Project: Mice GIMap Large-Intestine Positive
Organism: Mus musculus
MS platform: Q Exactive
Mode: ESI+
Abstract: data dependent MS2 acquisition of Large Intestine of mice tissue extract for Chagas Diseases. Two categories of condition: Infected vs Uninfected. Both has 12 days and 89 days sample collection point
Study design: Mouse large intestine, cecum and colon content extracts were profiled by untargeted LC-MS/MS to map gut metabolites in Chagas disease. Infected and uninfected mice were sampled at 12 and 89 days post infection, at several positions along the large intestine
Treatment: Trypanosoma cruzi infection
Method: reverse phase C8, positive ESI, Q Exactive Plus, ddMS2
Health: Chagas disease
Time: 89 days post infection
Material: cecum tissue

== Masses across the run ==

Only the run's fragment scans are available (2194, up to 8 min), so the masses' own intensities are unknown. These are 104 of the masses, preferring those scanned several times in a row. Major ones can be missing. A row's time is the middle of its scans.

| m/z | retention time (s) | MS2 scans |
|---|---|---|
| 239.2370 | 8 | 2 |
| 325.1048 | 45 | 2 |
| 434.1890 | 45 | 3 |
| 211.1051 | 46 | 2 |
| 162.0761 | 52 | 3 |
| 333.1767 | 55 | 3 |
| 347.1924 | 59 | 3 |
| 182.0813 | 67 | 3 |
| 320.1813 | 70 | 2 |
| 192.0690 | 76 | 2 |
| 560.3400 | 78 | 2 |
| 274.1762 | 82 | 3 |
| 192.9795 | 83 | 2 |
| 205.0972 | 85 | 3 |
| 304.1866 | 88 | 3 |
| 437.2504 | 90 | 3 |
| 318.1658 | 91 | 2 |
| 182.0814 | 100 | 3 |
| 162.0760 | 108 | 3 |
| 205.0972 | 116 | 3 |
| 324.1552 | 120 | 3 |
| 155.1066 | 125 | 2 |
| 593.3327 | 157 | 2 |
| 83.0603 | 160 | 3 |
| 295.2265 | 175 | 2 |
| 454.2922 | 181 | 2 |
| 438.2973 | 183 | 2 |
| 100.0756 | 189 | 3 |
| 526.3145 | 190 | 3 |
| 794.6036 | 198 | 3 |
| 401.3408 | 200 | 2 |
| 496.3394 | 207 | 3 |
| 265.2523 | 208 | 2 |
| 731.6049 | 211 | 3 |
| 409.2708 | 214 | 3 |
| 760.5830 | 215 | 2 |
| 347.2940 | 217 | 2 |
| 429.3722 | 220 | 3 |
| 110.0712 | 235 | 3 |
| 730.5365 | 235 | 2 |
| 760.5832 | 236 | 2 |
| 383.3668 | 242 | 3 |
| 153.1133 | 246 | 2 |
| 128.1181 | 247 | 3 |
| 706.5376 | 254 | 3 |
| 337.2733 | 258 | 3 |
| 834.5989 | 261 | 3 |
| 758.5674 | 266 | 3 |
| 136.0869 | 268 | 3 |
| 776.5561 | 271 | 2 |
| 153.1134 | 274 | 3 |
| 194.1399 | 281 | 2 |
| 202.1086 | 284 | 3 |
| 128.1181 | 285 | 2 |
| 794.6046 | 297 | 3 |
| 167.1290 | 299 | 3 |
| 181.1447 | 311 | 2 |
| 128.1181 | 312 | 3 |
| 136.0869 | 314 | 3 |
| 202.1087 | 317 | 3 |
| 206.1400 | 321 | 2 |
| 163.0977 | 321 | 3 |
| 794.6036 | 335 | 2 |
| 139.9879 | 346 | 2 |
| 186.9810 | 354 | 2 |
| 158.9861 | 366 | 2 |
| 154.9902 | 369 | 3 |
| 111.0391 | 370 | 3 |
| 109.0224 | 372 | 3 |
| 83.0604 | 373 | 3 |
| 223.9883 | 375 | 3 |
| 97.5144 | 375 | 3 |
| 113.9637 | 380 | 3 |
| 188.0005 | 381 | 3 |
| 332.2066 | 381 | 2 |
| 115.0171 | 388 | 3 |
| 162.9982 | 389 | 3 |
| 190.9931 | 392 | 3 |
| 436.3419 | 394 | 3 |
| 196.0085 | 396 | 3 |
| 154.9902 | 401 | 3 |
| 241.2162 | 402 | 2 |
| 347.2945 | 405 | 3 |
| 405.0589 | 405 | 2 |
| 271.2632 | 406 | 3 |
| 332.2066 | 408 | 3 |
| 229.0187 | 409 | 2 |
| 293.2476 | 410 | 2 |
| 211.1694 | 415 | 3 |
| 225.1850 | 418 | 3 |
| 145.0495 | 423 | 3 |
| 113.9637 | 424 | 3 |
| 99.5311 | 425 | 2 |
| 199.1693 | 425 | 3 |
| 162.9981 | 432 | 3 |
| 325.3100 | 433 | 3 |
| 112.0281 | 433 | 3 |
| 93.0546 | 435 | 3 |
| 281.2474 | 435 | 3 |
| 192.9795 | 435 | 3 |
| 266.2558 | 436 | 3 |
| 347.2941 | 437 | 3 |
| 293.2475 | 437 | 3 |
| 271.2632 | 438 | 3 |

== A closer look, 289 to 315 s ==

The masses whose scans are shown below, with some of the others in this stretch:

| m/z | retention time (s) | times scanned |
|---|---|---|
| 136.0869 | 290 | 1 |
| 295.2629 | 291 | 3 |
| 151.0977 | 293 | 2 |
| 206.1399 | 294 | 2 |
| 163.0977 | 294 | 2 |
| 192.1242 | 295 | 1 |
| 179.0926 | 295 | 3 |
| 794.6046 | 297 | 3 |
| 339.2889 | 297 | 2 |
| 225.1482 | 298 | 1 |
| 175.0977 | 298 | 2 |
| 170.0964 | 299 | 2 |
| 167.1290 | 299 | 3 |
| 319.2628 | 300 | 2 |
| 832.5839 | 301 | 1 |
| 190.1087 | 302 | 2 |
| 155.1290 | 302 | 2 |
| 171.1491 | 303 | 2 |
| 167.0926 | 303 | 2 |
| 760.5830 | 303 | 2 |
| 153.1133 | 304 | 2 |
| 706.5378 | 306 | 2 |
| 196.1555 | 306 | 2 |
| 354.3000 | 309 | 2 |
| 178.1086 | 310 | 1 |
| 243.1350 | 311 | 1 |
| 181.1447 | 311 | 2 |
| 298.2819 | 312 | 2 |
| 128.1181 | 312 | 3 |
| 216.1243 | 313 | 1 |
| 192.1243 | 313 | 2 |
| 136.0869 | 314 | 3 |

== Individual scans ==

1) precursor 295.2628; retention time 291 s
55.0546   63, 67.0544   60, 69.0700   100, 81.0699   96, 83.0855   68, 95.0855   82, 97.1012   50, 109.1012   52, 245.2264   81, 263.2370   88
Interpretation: Fragments: 263.2370 C18H31O+, 245.2264 C18H29+, 95.0855 C7H11+, 83.0855 C6H11+, 81.0699 C6H9+, 69.0700 C5H9+. A weak lead: FA 18:1;O methyl ester, C19H36O3, [M+H-H2O]+.

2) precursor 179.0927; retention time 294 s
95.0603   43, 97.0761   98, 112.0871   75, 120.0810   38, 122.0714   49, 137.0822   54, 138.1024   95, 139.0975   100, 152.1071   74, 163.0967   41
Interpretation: Likely formula C8H10N4O ([M+H]+, ion C8H11N4O+). A better scan would help confirm this.

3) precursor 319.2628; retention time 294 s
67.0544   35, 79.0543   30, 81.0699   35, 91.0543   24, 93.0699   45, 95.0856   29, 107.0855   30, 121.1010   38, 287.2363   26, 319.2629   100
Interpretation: Fragment formulas: 121.1010 C9H13+, 93.0699 C7H9+, 81.0699 C6H9+, 67.0544 C5H7+. A weak lead: FA 20:3;O methyl ester, C21H36O3, [M+H-H2O]+.

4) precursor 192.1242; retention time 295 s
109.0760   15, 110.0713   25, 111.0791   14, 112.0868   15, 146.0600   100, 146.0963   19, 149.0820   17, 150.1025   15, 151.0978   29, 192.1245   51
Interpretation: Assigned product ions: 151.0978 C7H11N4+, 150.1025 C8H12N3+, 149.0820 C7H9N4+, 110.0713 C5H8N3+. Best ion formula, uncertain: C9H14N5+.

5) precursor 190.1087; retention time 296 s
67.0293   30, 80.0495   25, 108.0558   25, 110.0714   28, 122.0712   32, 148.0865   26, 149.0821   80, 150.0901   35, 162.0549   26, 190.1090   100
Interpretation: Ion formula C9H12N5+; adduct and structure open. A better scan would help confirm this.

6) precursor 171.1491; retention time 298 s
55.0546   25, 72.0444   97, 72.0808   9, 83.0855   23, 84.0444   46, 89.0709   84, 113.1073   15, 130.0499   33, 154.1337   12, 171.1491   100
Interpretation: Fragments: 89.0709 C3H9N2O+, 84.0444 C4H6NO+, 72.0444 C3H6NO+, 55.0546 C4H7+. Best ion formula, uncertain: C9H19N2O+.

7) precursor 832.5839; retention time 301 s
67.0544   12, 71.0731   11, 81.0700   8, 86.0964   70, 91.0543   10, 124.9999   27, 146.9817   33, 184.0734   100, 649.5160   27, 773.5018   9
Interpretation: Fragments: 146.9817 C2H5NaO4P+, 86.0964 C5H12N+. Best ion formula, uncertain: C46H84NNaO8P+. Likely class: Glycerophospholipids.

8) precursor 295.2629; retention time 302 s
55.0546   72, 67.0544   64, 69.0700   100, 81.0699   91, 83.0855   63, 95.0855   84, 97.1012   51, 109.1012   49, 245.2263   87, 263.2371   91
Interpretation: Assigned product ions: 81.0699 C6H9+, 69.0700 C5H9+. A weak lead: FA 18:1;O methyl ester, C19H36O3, [M+H-H2O]+.

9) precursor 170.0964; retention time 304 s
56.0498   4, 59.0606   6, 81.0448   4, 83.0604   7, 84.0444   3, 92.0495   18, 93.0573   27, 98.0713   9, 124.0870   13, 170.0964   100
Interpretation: Fragment formulas: 92.0495 C6H6N+, 56.0498 C3H6N+. Ion formula C12H12N+; adduct and structure open.

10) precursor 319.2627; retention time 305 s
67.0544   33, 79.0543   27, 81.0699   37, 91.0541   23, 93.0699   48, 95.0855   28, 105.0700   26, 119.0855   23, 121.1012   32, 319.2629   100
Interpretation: Assigned product ions: 93.0699 C7H9+, 81.0699 C6H9+, 67.0544 C5H7+. A weak lead: FA 20:3;O methyl ester, C21H36O3, [M+H-H2O]+.

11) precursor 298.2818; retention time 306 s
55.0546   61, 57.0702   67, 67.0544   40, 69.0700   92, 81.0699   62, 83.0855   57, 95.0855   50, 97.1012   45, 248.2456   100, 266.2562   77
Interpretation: Ion formula C19H37O2+; adduct and structure open. What was isolated is the M+1 isotope of that ion.

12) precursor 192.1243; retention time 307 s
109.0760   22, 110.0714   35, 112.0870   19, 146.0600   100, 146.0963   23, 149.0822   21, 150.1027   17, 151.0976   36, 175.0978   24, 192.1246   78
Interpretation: Assigned ions: 175.0978 C9H11N4+, 151.0976 C7H11N4+, 149.0822 C7H9N4+, 112.0870 C5H10N3+, 110.0714 C5H8N3+, 109.0760 C6H9N2+. Best ion formula, uncertain: C9H14N5+.

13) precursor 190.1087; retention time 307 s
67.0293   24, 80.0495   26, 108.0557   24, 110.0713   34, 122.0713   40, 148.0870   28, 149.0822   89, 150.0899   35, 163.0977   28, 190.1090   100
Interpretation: Ion formula C9H12N5+; adduct and structure open. A better scan would help confirm this.

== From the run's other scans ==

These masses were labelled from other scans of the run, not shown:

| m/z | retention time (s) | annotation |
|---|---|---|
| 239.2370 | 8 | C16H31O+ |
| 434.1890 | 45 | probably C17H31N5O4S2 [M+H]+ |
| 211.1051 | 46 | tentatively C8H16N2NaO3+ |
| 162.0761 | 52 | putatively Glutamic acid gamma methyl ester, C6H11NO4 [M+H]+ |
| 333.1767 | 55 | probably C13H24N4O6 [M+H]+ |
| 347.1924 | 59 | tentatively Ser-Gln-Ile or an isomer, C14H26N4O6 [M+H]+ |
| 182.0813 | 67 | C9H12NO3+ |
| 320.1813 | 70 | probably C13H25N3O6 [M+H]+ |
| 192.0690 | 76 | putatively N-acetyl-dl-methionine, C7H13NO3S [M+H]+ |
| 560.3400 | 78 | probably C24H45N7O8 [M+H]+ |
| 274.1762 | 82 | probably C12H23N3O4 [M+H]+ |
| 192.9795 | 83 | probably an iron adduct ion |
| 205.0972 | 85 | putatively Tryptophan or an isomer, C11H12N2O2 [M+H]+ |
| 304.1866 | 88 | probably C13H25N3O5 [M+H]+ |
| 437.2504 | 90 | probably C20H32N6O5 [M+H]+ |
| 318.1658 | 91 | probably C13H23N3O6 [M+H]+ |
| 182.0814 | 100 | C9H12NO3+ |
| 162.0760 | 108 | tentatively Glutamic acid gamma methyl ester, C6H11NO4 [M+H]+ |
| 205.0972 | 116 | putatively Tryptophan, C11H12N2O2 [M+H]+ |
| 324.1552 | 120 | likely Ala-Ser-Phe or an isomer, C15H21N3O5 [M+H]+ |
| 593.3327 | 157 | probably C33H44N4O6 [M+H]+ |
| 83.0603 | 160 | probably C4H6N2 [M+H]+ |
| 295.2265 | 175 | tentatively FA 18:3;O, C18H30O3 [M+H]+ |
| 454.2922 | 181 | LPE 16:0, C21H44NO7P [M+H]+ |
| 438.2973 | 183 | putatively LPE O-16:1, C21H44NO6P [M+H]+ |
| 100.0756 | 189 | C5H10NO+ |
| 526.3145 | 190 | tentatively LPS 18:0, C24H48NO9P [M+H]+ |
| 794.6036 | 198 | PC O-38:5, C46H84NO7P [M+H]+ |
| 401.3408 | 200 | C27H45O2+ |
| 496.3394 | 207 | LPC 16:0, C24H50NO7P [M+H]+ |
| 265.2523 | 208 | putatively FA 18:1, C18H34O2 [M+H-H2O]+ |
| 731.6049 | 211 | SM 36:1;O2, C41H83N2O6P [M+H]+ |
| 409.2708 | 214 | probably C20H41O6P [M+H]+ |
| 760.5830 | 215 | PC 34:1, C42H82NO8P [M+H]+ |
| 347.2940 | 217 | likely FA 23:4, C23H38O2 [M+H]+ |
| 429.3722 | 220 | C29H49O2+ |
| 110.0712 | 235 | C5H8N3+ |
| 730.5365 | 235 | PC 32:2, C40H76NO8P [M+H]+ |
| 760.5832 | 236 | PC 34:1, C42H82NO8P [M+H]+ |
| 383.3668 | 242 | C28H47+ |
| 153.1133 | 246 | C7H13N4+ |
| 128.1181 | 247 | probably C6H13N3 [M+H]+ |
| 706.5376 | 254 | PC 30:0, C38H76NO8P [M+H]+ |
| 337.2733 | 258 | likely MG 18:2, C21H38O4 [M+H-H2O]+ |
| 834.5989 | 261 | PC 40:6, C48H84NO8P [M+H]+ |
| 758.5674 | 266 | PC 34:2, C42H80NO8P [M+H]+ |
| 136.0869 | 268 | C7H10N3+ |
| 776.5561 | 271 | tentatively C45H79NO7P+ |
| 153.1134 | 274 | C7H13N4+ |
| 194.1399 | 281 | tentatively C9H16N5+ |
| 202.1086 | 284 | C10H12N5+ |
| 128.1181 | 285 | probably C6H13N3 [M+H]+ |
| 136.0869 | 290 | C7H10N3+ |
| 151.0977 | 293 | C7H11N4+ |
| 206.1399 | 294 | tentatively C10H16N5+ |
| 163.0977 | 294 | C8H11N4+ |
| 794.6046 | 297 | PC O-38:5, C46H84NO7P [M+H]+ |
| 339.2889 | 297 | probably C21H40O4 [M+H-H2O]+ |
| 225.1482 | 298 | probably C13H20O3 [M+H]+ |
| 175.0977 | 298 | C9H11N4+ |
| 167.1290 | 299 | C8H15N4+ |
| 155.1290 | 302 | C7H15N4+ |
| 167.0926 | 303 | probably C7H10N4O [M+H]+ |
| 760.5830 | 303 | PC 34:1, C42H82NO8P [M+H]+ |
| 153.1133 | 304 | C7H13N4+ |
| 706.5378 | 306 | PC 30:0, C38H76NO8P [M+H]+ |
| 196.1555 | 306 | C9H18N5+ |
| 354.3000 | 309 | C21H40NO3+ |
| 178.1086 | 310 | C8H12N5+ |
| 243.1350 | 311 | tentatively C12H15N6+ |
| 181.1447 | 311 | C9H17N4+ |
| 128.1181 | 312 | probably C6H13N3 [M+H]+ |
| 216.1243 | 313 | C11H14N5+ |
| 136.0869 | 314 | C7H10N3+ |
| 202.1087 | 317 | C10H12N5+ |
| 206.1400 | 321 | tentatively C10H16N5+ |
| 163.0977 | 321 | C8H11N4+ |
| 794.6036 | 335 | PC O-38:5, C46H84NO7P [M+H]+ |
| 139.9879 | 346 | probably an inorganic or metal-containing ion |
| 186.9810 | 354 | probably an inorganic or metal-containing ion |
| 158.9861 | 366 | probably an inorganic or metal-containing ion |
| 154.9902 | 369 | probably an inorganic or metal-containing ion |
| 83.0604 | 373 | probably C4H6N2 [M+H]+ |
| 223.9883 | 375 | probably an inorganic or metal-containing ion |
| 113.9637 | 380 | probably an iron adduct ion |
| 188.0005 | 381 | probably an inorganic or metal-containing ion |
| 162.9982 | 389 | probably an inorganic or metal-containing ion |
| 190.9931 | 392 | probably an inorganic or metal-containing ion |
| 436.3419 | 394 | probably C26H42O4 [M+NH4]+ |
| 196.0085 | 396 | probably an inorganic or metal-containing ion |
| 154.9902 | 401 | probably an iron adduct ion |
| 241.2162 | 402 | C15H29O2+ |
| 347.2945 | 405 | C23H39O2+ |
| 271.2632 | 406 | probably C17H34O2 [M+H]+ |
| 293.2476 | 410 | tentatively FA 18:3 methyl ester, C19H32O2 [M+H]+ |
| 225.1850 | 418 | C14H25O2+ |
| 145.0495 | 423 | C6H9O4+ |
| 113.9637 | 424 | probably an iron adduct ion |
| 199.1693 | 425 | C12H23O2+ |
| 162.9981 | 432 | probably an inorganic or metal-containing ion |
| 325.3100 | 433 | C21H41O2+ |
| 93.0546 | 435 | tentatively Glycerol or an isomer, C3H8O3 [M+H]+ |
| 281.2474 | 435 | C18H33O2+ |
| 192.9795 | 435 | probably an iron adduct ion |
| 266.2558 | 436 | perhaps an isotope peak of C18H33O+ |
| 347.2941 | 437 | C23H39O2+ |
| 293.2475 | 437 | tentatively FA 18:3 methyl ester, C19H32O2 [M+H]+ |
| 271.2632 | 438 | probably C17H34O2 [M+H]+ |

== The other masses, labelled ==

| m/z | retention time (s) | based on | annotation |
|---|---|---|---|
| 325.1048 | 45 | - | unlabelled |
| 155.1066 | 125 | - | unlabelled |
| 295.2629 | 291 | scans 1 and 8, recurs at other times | tentatively FA 18:1;O methyl ester, C19H36O3 [M+H-H2O]+ (perhaps background, or a peak's tail) |
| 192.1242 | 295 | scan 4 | tentatively C9H14N5+ |
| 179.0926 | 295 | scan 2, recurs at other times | probably C8H10N4O [M+H]+ (perhaps background, or a peak's tail) |
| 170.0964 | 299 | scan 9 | probably C12H12N+ |
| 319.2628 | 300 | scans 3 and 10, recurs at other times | tentatively FA 20:3;O methyl ester, C21H36O3 [M+H-H2O]+ (perhaps background, or a peak's tail) |
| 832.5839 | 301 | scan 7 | tentatively C46H84NNaO8P+ |
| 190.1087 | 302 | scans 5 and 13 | probably C9H12N5+ |
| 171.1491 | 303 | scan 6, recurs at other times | tentatively C9H19N2O+ (perhaps background, or a peak's tail) |
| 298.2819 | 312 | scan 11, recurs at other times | perhaps an isotope peak of C19H37O2+ (perhaps background, or a peak's tail) |
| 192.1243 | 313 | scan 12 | tentatively C9H14N5+ |
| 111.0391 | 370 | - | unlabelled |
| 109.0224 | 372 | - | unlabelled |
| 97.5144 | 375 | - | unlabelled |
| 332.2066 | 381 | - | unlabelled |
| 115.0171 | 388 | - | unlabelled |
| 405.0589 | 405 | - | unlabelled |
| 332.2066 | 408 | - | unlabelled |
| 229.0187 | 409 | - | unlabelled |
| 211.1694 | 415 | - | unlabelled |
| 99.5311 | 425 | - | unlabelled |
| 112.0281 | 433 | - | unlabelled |